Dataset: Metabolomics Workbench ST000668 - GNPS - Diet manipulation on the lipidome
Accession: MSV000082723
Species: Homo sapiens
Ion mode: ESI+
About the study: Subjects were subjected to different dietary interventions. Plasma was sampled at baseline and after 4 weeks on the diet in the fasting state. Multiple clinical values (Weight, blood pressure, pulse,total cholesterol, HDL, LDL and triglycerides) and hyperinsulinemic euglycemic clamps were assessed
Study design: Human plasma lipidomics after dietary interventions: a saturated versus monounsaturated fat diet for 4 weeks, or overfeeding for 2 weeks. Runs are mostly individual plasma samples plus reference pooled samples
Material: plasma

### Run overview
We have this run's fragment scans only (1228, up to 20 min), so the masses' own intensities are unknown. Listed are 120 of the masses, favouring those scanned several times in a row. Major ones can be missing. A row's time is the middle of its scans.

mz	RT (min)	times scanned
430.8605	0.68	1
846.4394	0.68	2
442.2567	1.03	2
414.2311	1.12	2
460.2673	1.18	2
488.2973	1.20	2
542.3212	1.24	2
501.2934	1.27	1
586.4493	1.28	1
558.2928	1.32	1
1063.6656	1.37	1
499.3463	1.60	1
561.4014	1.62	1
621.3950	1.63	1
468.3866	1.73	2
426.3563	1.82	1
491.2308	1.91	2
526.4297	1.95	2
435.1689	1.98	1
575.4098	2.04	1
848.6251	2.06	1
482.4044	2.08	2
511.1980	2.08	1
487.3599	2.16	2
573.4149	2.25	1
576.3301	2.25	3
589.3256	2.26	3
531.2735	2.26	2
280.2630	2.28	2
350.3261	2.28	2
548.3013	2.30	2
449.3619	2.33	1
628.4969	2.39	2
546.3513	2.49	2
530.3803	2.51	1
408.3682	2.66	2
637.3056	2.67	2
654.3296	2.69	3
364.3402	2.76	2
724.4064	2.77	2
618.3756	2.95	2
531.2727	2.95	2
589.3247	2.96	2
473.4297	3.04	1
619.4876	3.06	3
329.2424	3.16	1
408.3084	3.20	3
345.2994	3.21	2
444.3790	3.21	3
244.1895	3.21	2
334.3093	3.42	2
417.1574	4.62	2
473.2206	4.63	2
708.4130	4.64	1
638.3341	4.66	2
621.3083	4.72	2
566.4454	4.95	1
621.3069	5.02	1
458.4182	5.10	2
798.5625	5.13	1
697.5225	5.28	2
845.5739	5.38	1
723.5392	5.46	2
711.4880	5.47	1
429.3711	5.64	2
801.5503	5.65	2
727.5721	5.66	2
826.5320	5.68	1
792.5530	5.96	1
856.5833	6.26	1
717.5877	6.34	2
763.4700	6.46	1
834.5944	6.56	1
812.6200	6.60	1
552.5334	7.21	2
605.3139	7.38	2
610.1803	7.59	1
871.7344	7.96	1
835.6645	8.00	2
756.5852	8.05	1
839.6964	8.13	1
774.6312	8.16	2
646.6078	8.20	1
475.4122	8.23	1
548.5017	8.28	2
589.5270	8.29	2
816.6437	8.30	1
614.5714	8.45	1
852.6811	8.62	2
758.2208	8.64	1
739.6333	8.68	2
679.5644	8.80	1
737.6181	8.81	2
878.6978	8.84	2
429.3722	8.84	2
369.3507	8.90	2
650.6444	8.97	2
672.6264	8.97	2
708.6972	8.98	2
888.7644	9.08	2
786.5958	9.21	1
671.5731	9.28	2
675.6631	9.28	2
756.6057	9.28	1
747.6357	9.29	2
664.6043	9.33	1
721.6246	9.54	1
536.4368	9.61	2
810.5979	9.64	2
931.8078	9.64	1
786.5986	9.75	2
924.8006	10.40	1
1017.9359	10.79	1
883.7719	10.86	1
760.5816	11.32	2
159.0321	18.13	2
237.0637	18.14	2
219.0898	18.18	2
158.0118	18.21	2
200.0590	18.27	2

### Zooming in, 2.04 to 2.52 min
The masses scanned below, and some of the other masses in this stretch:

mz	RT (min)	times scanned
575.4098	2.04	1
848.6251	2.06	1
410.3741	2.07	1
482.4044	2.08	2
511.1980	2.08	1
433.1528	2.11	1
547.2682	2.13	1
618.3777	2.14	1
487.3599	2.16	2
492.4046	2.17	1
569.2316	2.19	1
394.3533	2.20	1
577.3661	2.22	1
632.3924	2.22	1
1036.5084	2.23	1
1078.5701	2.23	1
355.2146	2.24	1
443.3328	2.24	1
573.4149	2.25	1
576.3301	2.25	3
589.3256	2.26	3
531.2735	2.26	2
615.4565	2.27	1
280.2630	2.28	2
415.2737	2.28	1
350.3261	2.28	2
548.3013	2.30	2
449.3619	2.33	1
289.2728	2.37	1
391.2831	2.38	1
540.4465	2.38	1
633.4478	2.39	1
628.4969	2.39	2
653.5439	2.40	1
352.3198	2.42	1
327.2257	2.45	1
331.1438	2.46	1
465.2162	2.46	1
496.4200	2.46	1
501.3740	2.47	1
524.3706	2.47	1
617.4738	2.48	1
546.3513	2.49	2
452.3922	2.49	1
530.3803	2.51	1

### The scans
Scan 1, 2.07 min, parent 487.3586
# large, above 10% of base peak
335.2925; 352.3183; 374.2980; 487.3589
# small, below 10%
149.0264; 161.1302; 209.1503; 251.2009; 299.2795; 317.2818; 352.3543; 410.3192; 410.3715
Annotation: Best ion formula, uncertain: C25H52NaO7+. Another ion of the same compound would help confirm this.

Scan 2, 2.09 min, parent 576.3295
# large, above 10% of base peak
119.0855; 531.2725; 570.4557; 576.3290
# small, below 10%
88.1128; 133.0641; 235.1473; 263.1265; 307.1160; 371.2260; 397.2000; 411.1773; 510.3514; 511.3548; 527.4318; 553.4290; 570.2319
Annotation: Neutral losses: C2H7N to 531.2725. Small ions: 119.0855 C9H11+, 88.1128 C5H14N+. Formula: undetermined. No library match.

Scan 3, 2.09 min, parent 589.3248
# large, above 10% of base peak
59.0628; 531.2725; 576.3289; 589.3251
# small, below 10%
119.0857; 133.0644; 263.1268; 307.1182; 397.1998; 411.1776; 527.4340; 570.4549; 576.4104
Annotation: Best ion formula, uncertain: C35H45N2O6+. Another ion of the same compound would help confirm this.

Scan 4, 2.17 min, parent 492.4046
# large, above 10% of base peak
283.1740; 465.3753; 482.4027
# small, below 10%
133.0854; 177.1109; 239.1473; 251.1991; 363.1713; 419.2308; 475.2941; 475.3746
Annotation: Best ion formula, uncertain: C30H54NO4+. The call may need more than this one scan. Much of the strong signal is not assigned to this ion.

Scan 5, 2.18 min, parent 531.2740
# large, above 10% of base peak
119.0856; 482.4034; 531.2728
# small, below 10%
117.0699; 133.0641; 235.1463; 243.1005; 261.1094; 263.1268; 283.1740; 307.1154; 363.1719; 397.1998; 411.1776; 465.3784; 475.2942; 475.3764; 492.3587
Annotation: Best ion formula, uncertain: C33H39O6+. Another ion of the same compound would help confirm this.

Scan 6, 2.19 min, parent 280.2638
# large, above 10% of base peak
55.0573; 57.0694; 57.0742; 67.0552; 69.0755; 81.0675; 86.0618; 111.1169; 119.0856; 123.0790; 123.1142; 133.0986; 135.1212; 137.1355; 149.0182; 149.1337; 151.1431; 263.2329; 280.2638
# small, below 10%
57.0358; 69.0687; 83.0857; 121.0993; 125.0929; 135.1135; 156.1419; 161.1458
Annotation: Fragments: 119.0856 C9H11+, 111.1169 C8H15+. The ion is C18H34NO+.

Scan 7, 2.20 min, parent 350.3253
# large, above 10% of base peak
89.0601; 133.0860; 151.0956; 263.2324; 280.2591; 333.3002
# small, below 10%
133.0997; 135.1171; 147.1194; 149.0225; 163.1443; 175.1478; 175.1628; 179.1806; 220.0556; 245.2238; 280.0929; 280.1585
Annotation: Neutral losses: NH3 to 333.3002. Small ions: 133.0860 C6H13O3+, 89.0601 C4H9O2+. Formula: undetermined. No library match.

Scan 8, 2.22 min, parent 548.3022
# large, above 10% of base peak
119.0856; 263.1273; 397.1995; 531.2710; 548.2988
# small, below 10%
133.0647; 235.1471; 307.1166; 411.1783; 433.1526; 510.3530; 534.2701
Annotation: C33H42NO6+; most likely C33H38O6 as [M+NH4]+. No structure assigned.

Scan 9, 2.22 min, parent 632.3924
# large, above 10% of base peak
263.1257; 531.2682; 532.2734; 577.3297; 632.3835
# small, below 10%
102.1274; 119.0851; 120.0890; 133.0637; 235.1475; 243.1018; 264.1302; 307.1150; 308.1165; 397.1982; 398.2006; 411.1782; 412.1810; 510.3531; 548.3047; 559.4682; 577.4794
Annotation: Small ions: 119.0851 C9H11+, 102.1274 C6H16N+. Formula: undetermined. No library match.

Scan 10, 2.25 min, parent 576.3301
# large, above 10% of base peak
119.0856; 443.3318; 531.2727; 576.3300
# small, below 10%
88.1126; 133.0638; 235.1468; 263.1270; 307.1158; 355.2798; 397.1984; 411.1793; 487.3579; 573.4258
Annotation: Neutral losses: C2H7N to 531.2727. Small ions: 119.0856 C9H11+. Formula: undetermined. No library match.

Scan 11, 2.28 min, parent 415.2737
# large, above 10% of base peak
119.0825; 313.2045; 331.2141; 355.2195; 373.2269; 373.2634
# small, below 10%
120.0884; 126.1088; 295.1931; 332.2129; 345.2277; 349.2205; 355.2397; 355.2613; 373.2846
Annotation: Neutral losses: C2H2O to 373.2634, C3H6 to 373.2269. Formula: undetermined. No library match.

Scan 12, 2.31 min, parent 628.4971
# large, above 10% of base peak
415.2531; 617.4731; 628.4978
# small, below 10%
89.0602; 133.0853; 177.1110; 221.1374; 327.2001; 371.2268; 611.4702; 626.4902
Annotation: Assigned product ions: 611.4702 C32H67O10+, 415.2531 C18H39O10+, 371.2268 C16H35O9+, 177.1110 C8H17O4+, 133.0853 C6H13O3+, 89.0602 C4H9O2+. C32H70NO10+; most likely C32H66O10 as [M+NH4]+. No structure assigned.
Candidates for C32H66O10 [M+NH4]+, with the chance of each: CCCCCCCCCCCCCCOCCOCCOCCOCCOCCOCCOCCOCCOCCO, p=45%; CCCCCCCCCCCCC(C)OCCOCCOCCOCCOCCOCCOCCOCCOCCO (in silico), p=3%; something else, p=52%

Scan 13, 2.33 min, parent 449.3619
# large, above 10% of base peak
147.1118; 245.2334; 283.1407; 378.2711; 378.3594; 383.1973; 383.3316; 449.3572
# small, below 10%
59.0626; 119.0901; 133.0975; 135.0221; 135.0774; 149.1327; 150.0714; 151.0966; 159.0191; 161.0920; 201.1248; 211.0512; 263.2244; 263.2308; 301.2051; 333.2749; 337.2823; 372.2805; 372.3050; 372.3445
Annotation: Small ions: 149.1327 C11H17+, 147.1118 C6H15N2O2+. Formula: undetermined. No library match.

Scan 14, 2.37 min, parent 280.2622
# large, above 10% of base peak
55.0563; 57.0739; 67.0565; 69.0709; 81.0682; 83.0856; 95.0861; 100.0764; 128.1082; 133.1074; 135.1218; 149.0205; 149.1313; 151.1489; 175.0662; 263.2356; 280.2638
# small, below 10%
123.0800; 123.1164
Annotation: Neutral losses: NH3 to 263.2356. Fragment formulas: 263.2356 C18H31O+, 149.1313 C11H17+, 123.0800 C8H11O+, 100.0764 C5H10NO+, 95.0861 C7H11+, 83.0856 C6H11+. The ion is C18H34NO+. Possibly formed in the source.

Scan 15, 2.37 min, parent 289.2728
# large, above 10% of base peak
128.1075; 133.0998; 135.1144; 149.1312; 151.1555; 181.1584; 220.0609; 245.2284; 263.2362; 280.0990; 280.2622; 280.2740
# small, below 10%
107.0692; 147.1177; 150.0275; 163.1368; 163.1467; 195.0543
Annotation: Small ions: 107.0692 C4H11O3+. Formula: undetermined. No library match.

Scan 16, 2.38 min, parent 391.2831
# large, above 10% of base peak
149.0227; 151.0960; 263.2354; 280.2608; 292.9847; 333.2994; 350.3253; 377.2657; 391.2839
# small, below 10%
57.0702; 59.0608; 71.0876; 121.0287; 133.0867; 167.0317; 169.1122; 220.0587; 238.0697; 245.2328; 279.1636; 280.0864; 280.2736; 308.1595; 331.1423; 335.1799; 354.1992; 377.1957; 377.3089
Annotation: Peaks explained: 377.2657 C23H37O4+, 263.2354 C18H31O+, 151.0960 C6H15O4+, 149.0227 C8H5O3+. The ion is C24H39O4+.
Candidates for C24H38O4 [M+H]+, with the chance of each: 1-O-decyl 2-O-hexan-3-yl benzene-1,2-dicarboxylate, CCCCCCCCCCOC(=O)c1ccccc1C(=O)OC(CC)CCC, p=10%; bis(4-methylheptyl) benzene-1,2-dicarboxylate, CCCC(C)CCCOC(=O)c1ccccc1C(=O)OCCCC(C)CCC, p=9%; something else, p=81%

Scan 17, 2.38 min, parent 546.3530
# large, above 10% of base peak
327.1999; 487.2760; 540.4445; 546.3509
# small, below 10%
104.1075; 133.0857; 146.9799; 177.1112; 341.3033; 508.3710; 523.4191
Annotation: C26H54NNaO7P+; most likely C26H54NO7P as [M+Na]+. No structure assigned.

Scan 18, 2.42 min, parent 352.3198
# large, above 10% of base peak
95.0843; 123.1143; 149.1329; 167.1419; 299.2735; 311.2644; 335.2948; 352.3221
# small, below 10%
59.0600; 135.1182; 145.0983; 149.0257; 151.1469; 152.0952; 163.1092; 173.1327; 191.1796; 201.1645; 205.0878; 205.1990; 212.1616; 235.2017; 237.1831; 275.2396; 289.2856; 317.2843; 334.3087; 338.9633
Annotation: Fragment formulas: 335.2948 C22H39O2+, 299.2735 C22H35+, 167.1419 C11H19O+. The ion is C22H42NO2+.

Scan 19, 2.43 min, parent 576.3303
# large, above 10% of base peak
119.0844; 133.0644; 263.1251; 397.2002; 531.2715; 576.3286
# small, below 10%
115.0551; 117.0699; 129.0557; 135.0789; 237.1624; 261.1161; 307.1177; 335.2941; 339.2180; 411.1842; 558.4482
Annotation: Neutral losses: C2H7N to 531.2715. Small ions: 119.0844 C9H11+. Formula: undetermined. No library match.

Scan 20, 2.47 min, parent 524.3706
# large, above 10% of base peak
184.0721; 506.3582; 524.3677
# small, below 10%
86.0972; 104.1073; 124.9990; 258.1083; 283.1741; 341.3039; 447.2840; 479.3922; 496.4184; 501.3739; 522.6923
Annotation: Appears at about the same time as scan 17, and the two masses fit one molecule, C26H54NO7P, as [M+Na]+ there and [M+H]+ here. Fragments: 506.3582 C26H53NO6P+, 341.3039 C21H41O3+, 184.0721 C5H15NO4P+, 104.1073 C5H14NO+. Fragments are those of a lysophosphatidylcholine. Mass fits LPC 18:0, C26H54NO7P, as [M+H]+.

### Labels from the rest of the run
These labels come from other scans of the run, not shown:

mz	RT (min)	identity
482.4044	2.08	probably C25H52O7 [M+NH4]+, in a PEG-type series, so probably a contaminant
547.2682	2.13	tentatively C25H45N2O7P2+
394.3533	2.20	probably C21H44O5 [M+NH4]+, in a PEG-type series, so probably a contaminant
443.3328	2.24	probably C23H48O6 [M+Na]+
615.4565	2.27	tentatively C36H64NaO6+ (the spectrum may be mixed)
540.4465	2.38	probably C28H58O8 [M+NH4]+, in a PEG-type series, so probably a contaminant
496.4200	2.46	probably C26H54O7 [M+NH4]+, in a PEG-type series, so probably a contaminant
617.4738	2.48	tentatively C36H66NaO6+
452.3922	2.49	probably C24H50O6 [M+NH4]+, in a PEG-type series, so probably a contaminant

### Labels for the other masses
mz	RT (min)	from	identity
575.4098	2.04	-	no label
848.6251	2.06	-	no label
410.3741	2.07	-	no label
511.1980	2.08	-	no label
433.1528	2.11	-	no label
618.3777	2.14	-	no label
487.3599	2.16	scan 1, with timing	probably [M+Na]+ of the molecule that gives 482.4044 (C25H52O7), in a PEG-type series, so probably a contaminant
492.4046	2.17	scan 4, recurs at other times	tentatively C30H54NO4+ (the spectrum may be mixed) (perhaps background, or a peak's tail)
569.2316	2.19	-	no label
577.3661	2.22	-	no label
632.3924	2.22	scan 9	no label
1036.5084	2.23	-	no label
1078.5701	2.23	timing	probably [2M+NH4]+ of the molecule that gives 548.3013 (C33H38O6)
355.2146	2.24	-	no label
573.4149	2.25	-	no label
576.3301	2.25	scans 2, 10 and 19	no label
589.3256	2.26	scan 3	tentatively C35H45N2O6+
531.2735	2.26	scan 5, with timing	probably [M+H]+ of the molecule that gives 548.3013 (C33H38O6)
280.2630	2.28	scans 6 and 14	probably C18H34NO+
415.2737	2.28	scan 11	no label
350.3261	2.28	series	likely a PEG-type polymer or detergent, one of a series 44.026 Da apart in neutral mass
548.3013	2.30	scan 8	probably C33H38O6 [M+NH4]+
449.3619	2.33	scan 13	no label
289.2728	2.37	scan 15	no label
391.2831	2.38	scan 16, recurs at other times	C24H39O4+ (perhaps background, or a peak's tail)
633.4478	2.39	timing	probably [M+Na]+ of the molecule that gives 628.4969 (C32H66O10)
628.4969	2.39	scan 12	probably C32H66O10 [M+NH4]+
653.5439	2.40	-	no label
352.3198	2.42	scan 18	C22H42NO2+
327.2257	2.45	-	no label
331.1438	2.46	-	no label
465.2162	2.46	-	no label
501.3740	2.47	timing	probably [M+Na]+ of the molecule that gives 496.4200 (C26H54O7), in a PEG-type series, so probably a contaminant
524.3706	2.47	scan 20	LPC 18:0, C26H54NO7P [M+H]+
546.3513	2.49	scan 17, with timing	probably [M+Na]+ of the molecule that gives 524.3706 (LPC 18:0)
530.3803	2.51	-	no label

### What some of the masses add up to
- At 2.08 min, 2 masses probably come from one molecule, C25H52O7, in a PEG-type series, so probably a contaminant: 482.4044 [M+NH4]+ and 487.3599 [M+Na]+.
- At 2.30 min, 3 masses probably come from one molecule, C33H38O6: 548.3013 [M+NH4]+, 531.2735 [M+H]+ and 1078.5701 [2M+NH4]+.
- At 2.39 min, 2 masses probably come from one molecule, C32H66O10: 628.4969 [M+NH4]+ and 633.4478 [M+Na]+.
- At 2.46 min, 2 masses probably come from one molecule, C26H54O7, in a PEG-type series, so probably a contaminant: 496.4200 [M+NH4]+ and 501.3740 [M+Na]+.
- At 2.47 min, 2 masses probably come from one molecule, LPC 18:0 (C26H54NO7P): 524.3706 [M+H]+ and 546.3513 [M+Na]+.